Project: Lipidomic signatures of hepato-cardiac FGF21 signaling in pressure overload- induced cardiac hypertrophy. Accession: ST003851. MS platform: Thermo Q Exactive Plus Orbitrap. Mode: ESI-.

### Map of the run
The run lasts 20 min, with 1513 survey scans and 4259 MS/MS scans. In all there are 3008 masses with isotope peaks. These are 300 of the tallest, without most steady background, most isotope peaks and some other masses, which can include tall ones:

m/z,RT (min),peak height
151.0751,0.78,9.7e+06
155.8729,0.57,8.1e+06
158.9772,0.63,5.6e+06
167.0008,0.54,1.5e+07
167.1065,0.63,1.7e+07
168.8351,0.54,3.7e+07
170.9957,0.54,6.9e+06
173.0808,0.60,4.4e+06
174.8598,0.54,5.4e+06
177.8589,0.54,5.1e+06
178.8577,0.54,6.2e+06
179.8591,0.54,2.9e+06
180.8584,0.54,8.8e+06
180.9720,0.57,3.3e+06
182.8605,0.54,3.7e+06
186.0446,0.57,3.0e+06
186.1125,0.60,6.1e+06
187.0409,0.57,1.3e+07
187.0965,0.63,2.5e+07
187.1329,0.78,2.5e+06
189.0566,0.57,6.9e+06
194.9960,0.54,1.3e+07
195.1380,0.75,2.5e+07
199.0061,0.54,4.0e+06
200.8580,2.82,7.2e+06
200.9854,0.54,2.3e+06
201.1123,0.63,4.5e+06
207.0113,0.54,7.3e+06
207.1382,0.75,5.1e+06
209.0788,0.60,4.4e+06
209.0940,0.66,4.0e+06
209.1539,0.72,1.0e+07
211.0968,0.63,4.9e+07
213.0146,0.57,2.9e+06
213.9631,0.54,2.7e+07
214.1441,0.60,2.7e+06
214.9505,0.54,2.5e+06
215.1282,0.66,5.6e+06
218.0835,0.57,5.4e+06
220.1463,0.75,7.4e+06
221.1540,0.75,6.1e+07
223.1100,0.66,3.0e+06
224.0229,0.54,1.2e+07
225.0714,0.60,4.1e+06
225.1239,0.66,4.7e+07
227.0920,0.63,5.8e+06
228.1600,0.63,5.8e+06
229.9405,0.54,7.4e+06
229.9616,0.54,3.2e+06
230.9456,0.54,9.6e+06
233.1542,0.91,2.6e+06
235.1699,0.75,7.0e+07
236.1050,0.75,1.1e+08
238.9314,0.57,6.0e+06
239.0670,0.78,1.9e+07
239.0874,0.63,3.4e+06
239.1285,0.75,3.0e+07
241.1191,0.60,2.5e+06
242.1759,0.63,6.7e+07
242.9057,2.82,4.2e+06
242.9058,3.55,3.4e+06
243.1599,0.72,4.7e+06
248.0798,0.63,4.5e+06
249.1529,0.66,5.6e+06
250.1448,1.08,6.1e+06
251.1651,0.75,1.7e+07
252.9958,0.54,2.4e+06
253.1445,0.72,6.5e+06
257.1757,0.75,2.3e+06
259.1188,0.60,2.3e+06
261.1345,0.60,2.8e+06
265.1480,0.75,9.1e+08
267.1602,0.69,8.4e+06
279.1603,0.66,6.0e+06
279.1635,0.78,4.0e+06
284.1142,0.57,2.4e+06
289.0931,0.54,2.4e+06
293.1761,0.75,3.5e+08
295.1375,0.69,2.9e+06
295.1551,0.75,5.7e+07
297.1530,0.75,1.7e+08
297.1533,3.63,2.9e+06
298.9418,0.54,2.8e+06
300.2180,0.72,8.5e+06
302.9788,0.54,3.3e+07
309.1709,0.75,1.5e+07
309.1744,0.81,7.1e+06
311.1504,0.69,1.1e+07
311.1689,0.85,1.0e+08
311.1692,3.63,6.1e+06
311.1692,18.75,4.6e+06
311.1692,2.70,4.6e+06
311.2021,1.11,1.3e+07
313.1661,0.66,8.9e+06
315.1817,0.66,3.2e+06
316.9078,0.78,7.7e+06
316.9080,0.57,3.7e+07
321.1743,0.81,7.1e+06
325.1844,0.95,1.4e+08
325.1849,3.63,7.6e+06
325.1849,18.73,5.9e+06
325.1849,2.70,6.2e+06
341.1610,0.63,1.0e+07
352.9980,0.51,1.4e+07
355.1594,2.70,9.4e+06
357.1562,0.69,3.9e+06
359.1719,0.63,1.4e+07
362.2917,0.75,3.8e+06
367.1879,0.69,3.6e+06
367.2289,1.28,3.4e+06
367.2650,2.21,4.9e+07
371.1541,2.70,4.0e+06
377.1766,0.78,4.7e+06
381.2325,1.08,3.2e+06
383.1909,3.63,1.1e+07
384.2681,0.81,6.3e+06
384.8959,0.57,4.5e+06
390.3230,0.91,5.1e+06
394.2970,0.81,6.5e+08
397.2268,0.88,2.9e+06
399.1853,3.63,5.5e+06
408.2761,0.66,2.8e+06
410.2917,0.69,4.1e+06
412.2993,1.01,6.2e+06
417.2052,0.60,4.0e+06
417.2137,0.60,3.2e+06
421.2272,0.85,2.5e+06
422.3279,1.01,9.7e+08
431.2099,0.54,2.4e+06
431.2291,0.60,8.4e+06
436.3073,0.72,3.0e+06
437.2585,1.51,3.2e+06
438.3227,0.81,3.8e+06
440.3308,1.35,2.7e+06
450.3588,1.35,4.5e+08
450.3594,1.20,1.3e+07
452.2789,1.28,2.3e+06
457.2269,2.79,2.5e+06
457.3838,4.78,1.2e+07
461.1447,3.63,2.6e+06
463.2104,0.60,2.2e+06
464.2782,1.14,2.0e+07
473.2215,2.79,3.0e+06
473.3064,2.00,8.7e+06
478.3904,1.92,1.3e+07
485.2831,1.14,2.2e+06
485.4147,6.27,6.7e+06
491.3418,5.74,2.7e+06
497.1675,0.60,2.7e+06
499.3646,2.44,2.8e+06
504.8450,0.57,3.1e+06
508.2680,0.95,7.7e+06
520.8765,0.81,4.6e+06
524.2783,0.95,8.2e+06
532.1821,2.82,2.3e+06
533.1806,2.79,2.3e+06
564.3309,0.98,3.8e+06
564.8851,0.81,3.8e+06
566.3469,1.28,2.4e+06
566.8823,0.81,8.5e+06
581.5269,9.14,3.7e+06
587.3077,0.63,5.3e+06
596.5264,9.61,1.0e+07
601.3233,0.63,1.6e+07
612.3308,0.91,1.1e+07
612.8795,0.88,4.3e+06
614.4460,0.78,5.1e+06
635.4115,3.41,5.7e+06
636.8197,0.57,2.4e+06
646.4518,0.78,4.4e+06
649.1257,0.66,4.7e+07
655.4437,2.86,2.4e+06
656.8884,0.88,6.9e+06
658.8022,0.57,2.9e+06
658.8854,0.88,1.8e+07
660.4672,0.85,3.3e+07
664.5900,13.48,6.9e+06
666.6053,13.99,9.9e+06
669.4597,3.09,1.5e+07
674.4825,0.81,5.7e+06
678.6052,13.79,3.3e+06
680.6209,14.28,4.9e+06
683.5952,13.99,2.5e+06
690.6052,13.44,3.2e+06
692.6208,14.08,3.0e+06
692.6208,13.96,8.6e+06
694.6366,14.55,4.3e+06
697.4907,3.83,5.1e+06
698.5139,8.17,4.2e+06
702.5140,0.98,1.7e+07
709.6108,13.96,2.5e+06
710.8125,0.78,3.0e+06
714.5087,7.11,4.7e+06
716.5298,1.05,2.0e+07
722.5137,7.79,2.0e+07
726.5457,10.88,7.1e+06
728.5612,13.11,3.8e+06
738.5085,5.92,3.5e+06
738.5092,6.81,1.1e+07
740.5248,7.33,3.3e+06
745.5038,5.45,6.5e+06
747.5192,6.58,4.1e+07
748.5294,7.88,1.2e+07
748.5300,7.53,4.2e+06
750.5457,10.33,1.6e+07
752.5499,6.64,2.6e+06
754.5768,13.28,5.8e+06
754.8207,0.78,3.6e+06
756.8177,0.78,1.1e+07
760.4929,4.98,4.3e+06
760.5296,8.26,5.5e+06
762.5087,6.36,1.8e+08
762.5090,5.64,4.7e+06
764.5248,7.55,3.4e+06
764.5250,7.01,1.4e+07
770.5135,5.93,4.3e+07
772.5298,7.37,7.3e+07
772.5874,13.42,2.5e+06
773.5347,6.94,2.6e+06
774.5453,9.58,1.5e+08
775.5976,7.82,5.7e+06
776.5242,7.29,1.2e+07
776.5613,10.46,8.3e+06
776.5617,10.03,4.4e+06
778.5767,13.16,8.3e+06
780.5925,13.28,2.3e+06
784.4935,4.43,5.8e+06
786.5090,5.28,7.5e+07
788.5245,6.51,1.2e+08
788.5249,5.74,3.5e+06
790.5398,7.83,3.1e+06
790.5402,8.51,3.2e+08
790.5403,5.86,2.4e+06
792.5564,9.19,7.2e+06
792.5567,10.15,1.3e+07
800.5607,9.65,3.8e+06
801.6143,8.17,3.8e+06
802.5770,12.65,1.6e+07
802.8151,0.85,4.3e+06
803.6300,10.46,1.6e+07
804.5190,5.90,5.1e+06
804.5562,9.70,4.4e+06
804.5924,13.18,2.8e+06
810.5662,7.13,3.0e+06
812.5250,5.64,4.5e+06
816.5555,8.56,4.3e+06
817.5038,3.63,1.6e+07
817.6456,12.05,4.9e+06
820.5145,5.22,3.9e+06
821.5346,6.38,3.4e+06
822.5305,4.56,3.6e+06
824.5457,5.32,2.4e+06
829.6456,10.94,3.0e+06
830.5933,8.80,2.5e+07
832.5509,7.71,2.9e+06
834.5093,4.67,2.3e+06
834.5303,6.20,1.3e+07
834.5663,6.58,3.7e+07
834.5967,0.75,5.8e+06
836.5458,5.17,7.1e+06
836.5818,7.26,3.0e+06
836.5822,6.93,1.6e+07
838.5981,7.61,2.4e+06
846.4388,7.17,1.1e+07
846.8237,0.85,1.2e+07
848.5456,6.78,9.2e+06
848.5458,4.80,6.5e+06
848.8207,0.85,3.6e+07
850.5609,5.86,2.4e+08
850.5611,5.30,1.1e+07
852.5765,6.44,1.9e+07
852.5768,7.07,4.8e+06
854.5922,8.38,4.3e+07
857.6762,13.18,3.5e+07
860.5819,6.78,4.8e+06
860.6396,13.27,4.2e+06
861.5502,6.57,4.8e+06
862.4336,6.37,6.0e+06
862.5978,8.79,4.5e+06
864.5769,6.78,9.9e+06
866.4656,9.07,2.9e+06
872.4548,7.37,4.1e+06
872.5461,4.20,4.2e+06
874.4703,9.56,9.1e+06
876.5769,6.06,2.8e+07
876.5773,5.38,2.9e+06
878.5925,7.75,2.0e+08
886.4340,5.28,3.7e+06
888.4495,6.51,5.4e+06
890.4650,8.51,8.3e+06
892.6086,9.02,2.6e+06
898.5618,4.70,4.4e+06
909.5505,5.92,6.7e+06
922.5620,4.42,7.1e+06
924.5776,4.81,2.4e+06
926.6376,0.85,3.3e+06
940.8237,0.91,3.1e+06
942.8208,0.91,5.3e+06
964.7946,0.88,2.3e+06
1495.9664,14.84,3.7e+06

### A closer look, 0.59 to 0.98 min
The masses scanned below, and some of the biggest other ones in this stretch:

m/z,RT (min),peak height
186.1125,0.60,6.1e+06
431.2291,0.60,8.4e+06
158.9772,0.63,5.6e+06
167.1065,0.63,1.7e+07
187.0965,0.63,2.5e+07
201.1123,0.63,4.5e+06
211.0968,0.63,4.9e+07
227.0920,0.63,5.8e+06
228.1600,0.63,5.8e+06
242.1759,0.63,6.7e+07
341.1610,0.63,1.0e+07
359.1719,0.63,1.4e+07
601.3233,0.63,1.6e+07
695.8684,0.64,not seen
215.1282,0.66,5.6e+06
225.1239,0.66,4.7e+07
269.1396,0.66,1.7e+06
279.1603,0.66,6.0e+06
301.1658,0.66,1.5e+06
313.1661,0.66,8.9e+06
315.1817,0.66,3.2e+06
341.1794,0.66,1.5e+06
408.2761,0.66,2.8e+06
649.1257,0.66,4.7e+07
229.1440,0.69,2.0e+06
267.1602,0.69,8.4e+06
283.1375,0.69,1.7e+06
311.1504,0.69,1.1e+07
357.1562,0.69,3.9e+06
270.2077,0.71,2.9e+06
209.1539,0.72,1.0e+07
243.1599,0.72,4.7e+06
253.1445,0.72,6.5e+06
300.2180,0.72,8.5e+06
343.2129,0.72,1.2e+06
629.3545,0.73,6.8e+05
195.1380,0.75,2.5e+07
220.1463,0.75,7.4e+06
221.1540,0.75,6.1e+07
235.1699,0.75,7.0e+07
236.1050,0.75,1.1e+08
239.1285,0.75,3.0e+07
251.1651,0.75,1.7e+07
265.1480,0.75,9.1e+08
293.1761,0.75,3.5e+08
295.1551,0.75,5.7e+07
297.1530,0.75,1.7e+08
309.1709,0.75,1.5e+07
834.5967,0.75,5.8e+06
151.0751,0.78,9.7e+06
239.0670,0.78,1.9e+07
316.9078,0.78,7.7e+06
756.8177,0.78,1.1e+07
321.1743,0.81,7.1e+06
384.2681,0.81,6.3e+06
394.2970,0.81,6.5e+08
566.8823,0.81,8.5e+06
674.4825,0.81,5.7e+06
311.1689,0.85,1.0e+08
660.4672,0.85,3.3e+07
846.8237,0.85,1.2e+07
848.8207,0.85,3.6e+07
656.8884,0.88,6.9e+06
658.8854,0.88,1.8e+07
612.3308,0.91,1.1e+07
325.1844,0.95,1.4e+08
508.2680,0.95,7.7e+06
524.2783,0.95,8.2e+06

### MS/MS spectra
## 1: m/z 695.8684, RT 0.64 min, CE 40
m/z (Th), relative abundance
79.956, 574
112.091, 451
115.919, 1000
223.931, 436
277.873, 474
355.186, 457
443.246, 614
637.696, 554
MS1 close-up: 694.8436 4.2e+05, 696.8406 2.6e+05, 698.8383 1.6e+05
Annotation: Reads as inorganic or metal-containing ion. (p = 0.65)

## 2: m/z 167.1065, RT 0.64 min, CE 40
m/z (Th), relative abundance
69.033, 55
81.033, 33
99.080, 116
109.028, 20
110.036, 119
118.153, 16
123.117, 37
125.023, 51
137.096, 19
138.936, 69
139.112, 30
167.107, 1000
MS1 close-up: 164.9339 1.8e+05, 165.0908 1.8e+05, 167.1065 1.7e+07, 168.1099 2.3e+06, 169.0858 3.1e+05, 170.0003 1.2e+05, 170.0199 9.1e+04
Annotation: Losses from the precursor: CO to 139.112, CH2O to 137.096, CO2 to 123.117.

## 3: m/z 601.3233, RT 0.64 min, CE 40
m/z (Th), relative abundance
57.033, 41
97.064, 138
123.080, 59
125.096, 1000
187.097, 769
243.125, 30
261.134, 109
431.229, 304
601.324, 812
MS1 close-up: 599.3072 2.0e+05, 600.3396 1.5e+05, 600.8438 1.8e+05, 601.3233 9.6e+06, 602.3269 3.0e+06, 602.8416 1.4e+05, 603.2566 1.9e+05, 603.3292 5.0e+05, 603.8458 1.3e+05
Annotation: Composition C30H49O12-; not identified further. (p = 1.00).
Fragment ions: 187.097 C9H15O4-; 261.134 C12H21O6-; 431.229 C21H35O9- loss of C9H14O3; 601.324 C30H49O12- (precursor)

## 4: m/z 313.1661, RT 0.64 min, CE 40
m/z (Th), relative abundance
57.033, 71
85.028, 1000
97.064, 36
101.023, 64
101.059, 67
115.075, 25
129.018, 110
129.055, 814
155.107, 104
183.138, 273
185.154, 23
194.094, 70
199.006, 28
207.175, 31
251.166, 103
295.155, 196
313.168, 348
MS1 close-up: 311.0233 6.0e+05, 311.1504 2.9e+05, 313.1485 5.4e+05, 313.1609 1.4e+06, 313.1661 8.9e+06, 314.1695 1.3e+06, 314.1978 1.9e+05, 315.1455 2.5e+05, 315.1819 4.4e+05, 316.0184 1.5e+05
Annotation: C16H25O6-; most likely C16H26O6 as [M-H]-. No structure assigned.

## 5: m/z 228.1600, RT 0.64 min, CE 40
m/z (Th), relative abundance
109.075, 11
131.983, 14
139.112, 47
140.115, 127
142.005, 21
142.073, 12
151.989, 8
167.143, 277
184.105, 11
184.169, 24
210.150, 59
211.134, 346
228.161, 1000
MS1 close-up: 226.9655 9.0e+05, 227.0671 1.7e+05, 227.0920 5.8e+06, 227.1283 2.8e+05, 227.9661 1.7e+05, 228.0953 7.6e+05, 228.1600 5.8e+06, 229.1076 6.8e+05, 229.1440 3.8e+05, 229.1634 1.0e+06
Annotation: Losses from the precursor: NH3 to 211.134, H2O to 210.150.

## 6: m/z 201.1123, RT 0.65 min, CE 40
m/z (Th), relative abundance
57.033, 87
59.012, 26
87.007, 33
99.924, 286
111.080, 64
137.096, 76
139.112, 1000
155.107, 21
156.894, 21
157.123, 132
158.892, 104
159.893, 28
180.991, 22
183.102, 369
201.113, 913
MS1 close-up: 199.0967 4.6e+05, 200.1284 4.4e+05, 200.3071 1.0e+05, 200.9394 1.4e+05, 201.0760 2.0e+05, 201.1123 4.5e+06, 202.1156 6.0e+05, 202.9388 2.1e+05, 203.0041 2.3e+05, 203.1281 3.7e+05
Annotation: Losses from the precursor: H2O to 183.102, CO2 to 157.123.

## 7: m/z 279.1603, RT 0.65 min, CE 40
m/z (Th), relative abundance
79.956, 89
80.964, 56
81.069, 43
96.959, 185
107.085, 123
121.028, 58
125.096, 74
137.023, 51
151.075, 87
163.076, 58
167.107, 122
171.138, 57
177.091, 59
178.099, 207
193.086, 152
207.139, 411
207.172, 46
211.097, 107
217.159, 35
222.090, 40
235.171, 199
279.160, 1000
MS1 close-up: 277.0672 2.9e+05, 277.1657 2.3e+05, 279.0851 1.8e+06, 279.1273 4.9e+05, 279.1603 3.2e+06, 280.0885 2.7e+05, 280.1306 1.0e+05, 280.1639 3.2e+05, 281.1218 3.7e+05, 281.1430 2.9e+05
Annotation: Best ion formula, uncertain: C16H23O4-. (p = 0.88).
Fragment ions: 151.075 C9H11O2- loss of C7H12O2; 163.076 C10H11O2- loss of C6H12O2; 167.107 C10H15O2- loss of C6H8O2; 171.138 C10H19O2- loss of C6H4O2; 177.091 C11H13O2- loss of C5H10O2; 178.099 C11H14O2-•; 193.086 C11H13O3- loss of C5H10O; 207.139 C13H19O2- loss of C3H4O2; 211.097 C11H15O4- loss of C5H8; 217.159 C15H21O- loss of CH2O3; 235.171 C15H23O2- loss of CO2; 279.160 C16H23O4- (precursor)

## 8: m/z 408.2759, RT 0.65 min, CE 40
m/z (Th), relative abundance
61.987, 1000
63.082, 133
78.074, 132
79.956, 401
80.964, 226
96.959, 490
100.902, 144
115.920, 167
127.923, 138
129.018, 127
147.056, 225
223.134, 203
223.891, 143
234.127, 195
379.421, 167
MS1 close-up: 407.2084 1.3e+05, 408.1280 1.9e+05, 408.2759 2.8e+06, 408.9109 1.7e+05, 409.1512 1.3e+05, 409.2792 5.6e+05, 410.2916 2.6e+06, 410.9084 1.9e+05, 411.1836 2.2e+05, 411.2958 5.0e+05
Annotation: Best ion formula, uncertain: C23H38NO5-. Some main peaks are unassigned, so the spectrum may be mixed.

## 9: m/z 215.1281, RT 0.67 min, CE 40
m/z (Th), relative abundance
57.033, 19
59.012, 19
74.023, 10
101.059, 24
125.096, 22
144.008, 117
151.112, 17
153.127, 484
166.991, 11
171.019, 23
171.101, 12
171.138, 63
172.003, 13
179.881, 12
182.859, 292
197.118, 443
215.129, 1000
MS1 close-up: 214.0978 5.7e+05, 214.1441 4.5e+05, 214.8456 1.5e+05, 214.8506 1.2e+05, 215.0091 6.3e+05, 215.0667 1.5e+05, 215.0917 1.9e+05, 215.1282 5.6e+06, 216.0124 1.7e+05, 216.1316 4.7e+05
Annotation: Losses from the precursor: H2O to 197.118, CO2 to 171.138.

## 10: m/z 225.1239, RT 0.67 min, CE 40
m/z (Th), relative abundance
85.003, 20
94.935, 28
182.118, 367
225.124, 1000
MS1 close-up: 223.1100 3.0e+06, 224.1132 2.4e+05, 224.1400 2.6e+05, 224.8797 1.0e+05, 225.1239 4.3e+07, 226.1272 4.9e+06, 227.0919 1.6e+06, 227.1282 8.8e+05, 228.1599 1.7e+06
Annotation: C11H17N2O3-; most likely C11H18N2O3 as [M-H]-. No structure assigned. (p = 0.90). Likely class: Diazines. A better scan would help confirm this.
Ranked candidates for C11H18N2O3 [M-H]-: pentobarbital, CCCC(C)C1(CC)C(=O)NC(=O)NC1=O 0.24; Amobarbital, CCC1(CCC(C)C)C(=O)N=C(O)NC1=O 0.20; 5-ethyl-5-pentan-3-yl-1,3-diazinane-2,4,6-trione, CCC(CC)C1(CC)C(=O)NC(=O)NC1=O 0.04; 5-ethyl-5-(2-methylbutyl)-1,3-diazinane-2,4,6-trione, CCC(C)CC1(CC)C(=O)NC(=O)NC1=O 0.03; not listed 0.49
Fragment ions: 182.118 C10H16NO2- loss of HNCO; 225.124 C11H17N2O3- (precursor)

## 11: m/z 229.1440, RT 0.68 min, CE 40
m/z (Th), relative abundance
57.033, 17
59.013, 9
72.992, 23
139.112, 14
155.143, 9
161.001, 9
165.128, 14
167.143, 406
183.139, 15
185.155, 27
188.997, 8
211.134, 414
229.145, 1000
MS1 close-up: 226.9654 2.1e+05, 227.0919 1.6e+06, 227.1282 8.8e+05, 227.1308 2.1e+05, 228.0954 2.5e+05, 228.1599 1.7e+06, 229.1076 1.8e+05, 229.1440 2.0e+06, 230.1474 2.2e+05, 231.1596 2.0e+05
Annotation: Level 2: Dodecanedioic acid | C12H22O4 | [M-H]- | O=C(O)CCCCCCCCCCC(=O)O Lipid shorthand: FA 12:1;O2. Chain, branch and double-bond positions are not determined.
Fragment ions: 139.112 C9H15O- loss of C3H6O3; 165.128 C11H17O- loss of CH2O2 + H2O; 167.143 C11H19O- loss of CH2O3; 185.155 C11H21O2- loss of CO2; 211.134 C12H19O3- loss of H2O; 229.145 C12H21O4- (precursor)

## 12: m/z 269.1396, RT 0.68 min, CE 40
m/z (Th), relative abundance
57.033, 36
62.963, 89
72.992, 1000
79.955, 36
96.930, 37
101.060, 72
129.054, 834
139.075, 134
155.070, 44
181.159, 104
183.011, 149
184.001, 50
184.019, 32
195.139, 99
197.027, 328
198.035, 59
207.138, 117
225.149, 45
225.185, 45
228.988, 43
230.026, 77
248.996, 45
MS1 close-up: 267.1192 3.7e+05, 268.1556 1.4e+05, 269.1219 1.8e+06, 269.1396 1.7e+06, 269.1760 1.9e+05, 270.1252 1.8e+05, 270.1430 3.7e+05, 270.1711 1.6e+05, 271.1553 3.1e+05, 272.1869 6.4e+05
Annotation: Best ion formula, uncertain: C14H21O5-. The spectrum may be mixed.

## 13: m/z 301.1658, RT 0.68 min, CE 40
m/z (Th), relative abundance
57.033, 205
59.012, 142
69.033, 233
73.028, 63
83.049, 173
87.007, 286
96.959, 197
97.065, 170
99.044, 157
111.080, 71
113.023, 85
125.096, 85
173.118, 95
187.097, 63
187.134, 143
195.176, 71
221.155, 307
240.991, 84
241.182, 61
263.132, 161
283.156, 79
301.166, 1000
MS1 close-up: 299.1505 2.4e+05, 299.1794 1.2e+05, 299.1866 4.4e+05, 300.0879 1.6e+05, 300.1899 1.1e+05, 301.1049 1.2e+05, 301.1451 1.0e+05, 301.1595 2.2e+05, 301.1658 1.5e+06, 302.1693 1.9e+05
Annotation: Best ion formula, uncertain: C15H25O6-.

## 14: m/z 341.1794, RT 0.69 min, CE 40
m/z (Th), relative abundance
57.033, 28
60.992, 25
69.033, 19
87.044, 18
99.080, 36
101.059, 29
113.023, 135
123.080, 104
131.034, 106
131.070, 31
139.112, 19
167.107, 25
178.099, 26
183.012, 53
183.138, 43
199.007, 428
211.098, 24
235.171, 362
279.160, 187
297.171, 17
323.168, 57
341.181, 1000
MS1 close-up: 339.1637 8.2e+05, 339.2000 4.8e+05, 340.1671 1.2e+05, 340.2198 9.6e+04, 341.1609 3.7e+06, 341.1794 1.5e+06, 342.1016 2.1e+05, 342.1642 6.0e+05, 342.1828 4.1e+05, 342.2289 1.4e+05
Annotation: Formula candidates: C18H29O4S- 0.47. The spectrum may be mixed.

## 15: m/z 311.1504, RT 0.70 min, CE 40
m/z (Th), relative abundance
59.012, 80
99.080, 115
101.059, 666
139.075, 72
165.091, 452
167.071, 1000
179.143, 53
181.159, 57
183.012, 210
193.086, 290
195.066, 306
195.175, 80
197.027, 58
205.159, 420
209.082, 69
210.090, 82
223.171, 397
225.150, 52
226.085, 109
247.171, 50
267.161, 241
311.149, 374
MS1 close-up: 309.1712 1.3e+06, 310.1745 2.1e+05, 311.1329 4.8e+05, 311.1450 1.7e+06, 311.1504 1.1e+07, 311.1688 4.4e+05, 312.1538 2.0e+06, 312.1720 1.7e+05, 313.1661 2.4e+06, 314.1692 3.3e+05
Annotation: C16H23O6-; most likely C16H24O6 as [M-H]-. No structure assigned. (p = 0.98).
Fragment ions: 165.091 C10H13O2- loss of C6H10O4; 167.071 C9H11O3- loss of C7H12O3; 179.143 C12H19O- loss of C4H4O5; 181.159 C12H21O- loss of C4H2O5; 193.086 C11H13O3- loss of C5H10O3; 195.066 C10H11O4- loss of C6H12O2; 195.175 C13H23O- loss of C3O5; 205.159 C14H21O- loss of C2H2O5; 209.082 C11H13O4- loss of C5H10O2; 223.171 C14H23O2- loss of C2O4; 225.150 C13H21O3- loss of C3H2O3; 226.085 C11H14O5-•; 267.161 C15H23O4- loss of CO2; 311.149 C16H23O6- (precursor)

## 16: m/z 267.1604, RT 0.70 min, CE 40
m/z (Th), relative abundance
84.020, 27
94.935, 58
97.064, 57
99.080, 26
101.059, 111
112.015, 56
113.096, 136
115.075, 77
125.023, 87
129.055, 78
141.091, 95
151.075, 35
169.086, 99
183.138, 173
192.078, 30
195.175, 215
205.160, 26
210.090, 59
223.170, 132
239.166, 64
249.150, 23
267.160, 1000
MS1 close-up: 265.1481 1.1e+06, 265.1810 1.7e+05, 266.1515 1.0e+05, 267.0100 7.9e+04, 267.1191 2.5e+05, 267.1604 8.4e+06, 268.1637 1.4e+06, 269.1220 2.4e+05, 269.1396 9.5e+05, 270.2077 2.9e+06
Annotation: Appears at about the same time as scan 15, whose fragments include this mass, so it may be a piece broken off in the ion source. Going by this scan only: Composition C15H23O4-; not identified further. (p = 0.99).
Fragment ions: 141.091 C8H13O2- loss of C7H10O2; 151.075 C9H11O2- loss of C6H12O2; 169.086 C9H13O3- loss of C6H10O; 183.138 C11H19O2- loss of C4H4O2; 192.078 C11H12O3-•; 195.175 C13H23O- loss of C2O3; 205.160 C14H21O- loss of CH2O3; 210.090 C11H14O4-•; 223.170 C14H23O2- loss of CO2; 249.150 C15H21O3- loss of H2O; 267.160 C15H23O4- (precursor)

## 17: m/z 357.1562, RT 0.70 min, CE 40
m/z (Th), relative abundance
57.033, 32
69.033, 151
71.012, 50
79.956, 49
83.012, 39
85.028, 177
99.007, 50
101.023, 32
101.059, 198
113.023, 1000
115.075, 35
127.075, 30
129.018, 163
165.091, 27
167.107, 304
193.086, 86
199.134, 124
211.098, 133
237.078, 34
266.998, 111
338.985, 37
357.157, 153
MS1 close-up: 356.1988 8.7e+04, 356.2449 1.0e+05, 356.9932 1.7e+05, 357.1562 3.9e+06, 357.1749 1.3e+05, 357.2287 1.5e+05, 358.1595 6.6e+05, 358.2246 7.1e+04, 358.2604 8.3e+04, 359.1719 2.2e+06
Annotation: Comes out with scan 15, and together they fit one molecule, C16H24O6, as [M-H]- there and [M+HCOO]- here. That would make the ion C17H25O8-.

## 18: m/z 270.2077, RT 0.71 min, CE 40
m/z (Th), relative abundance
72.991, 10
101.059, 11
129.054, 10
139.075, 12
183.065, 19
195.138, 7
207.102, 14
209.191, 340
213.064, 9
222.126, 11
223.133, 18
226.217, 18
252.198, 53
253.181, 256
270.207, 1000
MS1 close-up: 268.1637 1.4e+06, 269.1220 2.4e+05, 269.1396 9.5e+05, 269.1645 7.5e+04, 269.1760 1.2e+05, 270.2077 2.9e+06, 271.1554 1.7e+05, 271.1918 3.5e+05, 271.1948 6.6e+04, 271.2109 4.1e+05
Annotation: C15H28NO3-; most likely C15H29NO3 as [M-H]-. No structure assigned. (p = 0.98).
Ranked candidates for C15H29NO3 [M-H]-: 15-amino-15-oxopentadecanoic acid, NC(=O)CCCCCCCCCCCCCC(=O)O (in silico) 0.20; not listed 0.80
Fragment ions: 209.191 C14H25O- loss of CH3NO2; 226.217 C14H28NO- loss of CO2; 252.198 C15H26NO2- loss of H2O; 253.181 C15H25O3- loss of NH3; 270.207 C15H28NO3- (precursor)

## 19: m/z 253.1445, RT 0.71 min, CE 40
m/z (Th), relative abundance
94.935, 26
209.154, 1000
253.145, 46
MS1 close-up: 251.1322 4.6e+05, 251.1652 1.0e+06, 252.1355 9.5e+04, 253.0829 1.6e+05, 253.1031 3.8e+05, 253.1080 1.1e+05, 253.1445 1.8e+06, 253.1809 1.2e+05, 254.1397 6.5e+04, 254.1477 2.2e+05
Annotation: Best ion formula, uncertain: C14H21O4-. This ion alone may not settle the call. (p = 0.74).
Fragment ions: 209.154 C13H21O2- loss of CO2; 253.145 C14H21O4- (precursor)

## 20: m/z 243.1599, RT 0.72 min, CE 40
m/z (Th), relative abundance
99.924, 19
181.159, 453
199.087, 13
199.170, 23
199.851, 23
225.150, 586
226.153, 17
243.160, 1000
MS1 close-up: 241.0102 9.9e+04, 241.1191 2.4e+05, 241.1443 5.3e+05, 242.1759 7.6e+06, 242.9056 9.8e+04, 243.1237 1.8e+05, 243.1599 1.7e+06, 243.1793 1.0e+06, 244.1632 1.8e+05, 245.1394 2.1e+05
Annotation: Level 2: Brassylic acid | C13H24O4 | [M-H]- | C(CCCCCCCCCCC(=O)O)C(=O)O Lipid shorthand: FA 13:1;O2. Chain, branch and double-bond positions are not determined.
Fragment ions: 181.159 C12H21O- loss of CH2O3; 199.170 C12H23O2- loss of CO2; 225.150 C13H21O3- loss of H2O; 243.160 C13H23O4- (precursor)

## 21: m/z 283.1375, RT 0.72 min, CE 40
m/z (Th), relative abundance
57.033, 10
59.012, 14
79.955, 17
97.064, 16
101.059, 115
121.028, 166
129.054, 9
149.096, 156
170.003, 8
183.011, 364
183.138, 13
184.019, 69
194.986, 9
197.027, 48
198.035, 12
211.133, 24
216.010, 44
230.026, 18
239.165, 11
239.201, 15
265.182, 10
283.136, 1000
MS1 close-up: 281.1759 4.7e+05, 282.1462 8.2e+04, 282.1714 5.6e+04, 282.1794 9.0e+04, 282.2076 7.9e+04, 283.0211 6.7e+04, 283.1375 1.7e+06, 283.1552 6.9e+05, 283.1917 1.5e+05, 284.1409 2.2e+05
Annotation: C15H23O3S-; most likely C15H24O3S as [M-H]-. No structure assigned. (p = 0.80).
Ranked candidates for C15H24O3S [M-H]-: 4-nonylbenzenesulfonic acid, CCCCCCCCCc1ccc(S(=O)(=O)O)cc1 0.22; not listed 0.78
Fragment ions: 149.096 C10H13O- loss of C5H10O2S; 183.011 C8H7O3S- loss of C7H16; 184.019 C8H8O3S-•; 197.027 C9H9O3S- loss of C6H14; 211.133 C12H19O3- loss of C3H4S; 283.136 C15H23O3S- (precursor)

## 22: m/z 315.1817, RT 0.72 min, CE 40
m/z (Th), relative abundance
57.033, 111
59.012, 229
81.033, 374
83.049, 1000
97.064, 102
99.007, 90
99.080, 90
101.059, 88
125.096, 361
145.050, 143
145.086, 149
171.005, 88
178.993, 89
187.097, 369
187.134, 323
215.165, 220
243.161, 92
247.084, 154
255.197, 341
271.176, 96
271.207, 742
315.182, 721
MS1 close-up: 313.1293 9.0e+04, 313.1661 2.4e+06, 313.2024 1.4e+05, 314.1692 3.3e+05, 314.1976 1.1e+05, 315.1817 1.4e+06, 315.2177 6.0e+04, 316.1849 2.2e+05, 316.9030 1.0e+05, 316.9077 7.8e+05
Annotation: Best ion formula, uncertain: C16H27O6-.

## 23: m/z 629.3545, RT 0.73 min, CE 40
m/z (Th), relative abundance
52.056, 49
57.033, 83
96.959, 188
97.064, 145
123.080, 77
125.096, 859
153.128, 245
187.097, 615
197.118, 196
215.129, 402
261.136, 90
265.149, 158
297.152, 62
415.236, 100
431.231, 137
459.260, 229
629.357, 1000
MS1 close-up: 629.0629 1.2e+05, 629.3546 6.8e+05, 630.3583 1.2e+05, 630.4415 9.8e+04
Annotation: Formula candidates: C27H58N4O6PS2- 0.18.

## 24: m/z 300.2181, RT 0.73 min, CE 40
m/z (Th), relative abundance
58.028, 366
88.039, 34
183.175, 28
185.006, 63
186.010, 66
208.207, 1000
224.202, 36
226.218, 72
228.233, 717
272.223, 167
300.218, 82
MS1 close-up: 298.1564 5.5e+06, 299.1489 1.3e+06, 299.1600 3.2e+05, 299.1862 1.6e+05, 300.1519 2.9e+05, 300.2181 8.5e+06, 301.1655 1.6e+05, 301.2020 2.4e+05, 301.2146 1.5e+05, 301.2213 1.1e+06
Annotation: Best ion formula, uncertain: C16H30NO4-. (p = 0.76).
Fragment ions: 208.207 C14H26N- loss of C2H4O4; 226.218 C14H28NO- loss of C2H2O3; 228.233 C14H30NO- loss of C2O3; 272.223 C15H30NO3- loss of CO; 300.218 C16H30NO4- (precursor)

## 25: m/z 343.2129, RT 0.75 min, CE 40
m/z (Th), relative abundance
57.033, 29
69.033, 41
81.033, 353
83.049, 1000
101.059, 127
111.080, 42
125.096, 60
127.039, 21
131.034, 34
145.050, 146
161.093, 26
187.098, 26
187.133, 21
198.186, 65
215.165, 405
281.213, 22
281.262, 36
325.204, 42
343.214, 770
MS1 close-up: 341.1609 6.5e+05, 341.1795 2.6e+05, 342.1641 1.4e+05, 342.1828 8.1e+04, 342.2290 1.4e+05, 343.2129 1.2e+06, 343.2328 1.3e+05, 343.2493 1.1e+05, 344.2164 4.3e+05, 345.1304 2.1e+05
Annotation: Best ion formula, uncertain: C18H31O6-. The call may need more than this one scan.

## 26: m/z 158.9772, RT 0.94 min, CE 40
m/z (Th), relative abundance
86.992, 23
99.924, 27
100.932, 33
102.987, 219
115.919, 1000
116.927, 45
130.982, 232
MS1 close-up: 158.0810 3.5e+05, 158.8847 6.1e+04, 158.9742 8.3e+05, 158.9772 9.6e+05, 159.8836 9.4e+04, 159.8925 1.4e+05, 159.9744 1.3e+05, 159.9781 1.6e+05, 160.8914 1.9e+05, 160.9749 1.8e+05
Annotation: Reads as inorganic or metal-containing ion. (p = 0.80)

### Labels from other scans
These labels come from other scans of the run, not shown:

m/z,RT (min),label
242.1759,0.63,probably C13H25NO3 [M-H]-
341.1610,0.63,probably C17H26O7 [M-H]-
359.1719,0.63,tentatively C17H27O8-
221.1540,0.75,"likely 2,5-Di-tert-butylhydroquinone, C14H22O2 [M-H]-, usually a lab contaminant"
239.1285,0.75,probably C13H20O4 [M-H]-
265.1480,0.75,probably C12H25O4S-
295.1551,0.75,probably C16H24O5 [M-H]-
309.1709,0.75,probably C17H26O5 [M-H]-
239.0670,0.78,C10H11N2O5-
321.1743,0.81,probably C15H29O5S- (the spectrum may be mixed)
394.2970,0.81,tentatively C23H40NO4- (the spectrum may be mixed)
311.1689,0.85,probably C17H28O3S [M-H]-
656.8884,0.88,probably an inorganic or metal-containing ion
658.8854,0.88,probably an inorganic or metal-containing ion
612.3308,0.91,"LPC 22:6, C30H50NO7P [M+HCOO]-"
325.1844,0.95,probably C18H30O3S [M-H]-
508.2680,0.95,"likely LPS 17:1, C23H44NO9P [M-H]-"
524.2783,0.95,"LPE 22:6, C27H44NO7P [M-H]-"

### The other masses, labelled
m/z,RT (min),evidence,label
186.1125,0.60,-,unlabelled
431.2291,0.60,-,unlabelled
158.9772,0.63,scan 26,probably an inorganic or metal-containing ion
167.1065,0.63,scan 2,unlabelled
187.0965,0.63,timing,probably an in-source fragment of the molecule that gives 601.3233 (C30H49O12-)
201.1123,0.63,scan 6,unlabelled
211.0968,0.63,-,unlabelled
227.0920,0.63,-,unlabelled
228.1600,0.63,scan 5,unlabelled
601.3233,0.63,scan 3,C30H49O12-
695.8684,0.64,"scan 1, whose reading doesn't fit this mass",unlabelled
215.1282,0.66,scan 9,unlabelled
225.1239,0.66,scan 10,probably C11H18N2O3 [M-H]-
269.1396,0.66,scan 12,tentatively C14H21O5- (the spectrum may be mixed)
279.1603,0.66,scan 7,tentatively C16H23O4-
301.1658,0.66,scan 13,tentatively C15H25O6-
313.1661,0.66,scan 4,probably C16H26O6 [M-H]-
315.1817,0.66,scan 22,tentatively C16H27O6-
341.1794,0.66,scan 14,unlabelled
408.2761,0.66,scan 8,tentatively C23H38NO5- (the spectrum may be mixed)
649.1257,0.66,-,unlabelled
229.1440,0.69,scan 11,"putatively Dodecanedioic acid or an isomer, C12H22O4 [M-H]-"
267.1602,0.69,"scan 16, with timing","C15H23O4-, probably an in-source fragment of the molecule that gives 311.1504 (C16H24O6)"
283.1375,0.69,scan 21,probably C15H24O3S [M-H]-
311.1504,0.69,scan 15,probably C16H24O6 [M-H]-
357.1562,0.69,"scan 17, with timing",probably [M+HCOO]- of the molecule that gives 311.1504 (C16H24O6)
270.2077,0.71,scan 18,probably C15H29NO3 [M-H]-
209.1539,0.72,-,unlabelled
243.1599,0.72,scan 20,"putatively Brassylic acid or an isomer, C13H24O4 [M-H]-, usually a lab contaminant"
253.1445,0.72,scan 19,tentatively C14H21O4-
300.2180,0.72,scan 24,tentatively C16H30NO4-
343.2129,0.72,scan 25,tentatively C18H31O6-
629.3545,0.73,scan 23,unlabelled
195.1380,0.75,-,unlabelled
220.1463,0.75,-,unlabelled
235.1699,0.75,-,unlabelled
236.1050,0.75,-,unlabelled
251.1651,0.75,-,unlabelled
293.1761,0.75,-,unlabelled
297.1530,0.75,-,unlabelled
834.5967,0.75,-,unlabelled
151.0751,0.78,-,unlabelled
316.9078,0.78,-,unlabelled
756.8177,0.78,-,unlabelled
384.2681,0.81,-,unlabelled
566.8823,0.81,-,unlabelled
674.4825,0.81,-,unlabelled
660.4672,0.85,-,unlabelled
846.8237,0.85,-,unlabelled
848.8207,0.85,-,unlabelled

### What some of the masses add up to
- At 0.69 min, 3 masses probably come from one molecule, C16H24O6: 311.1504 [M-H]-, 357.1562 [M+HCOO]- and 267.1602 fragment.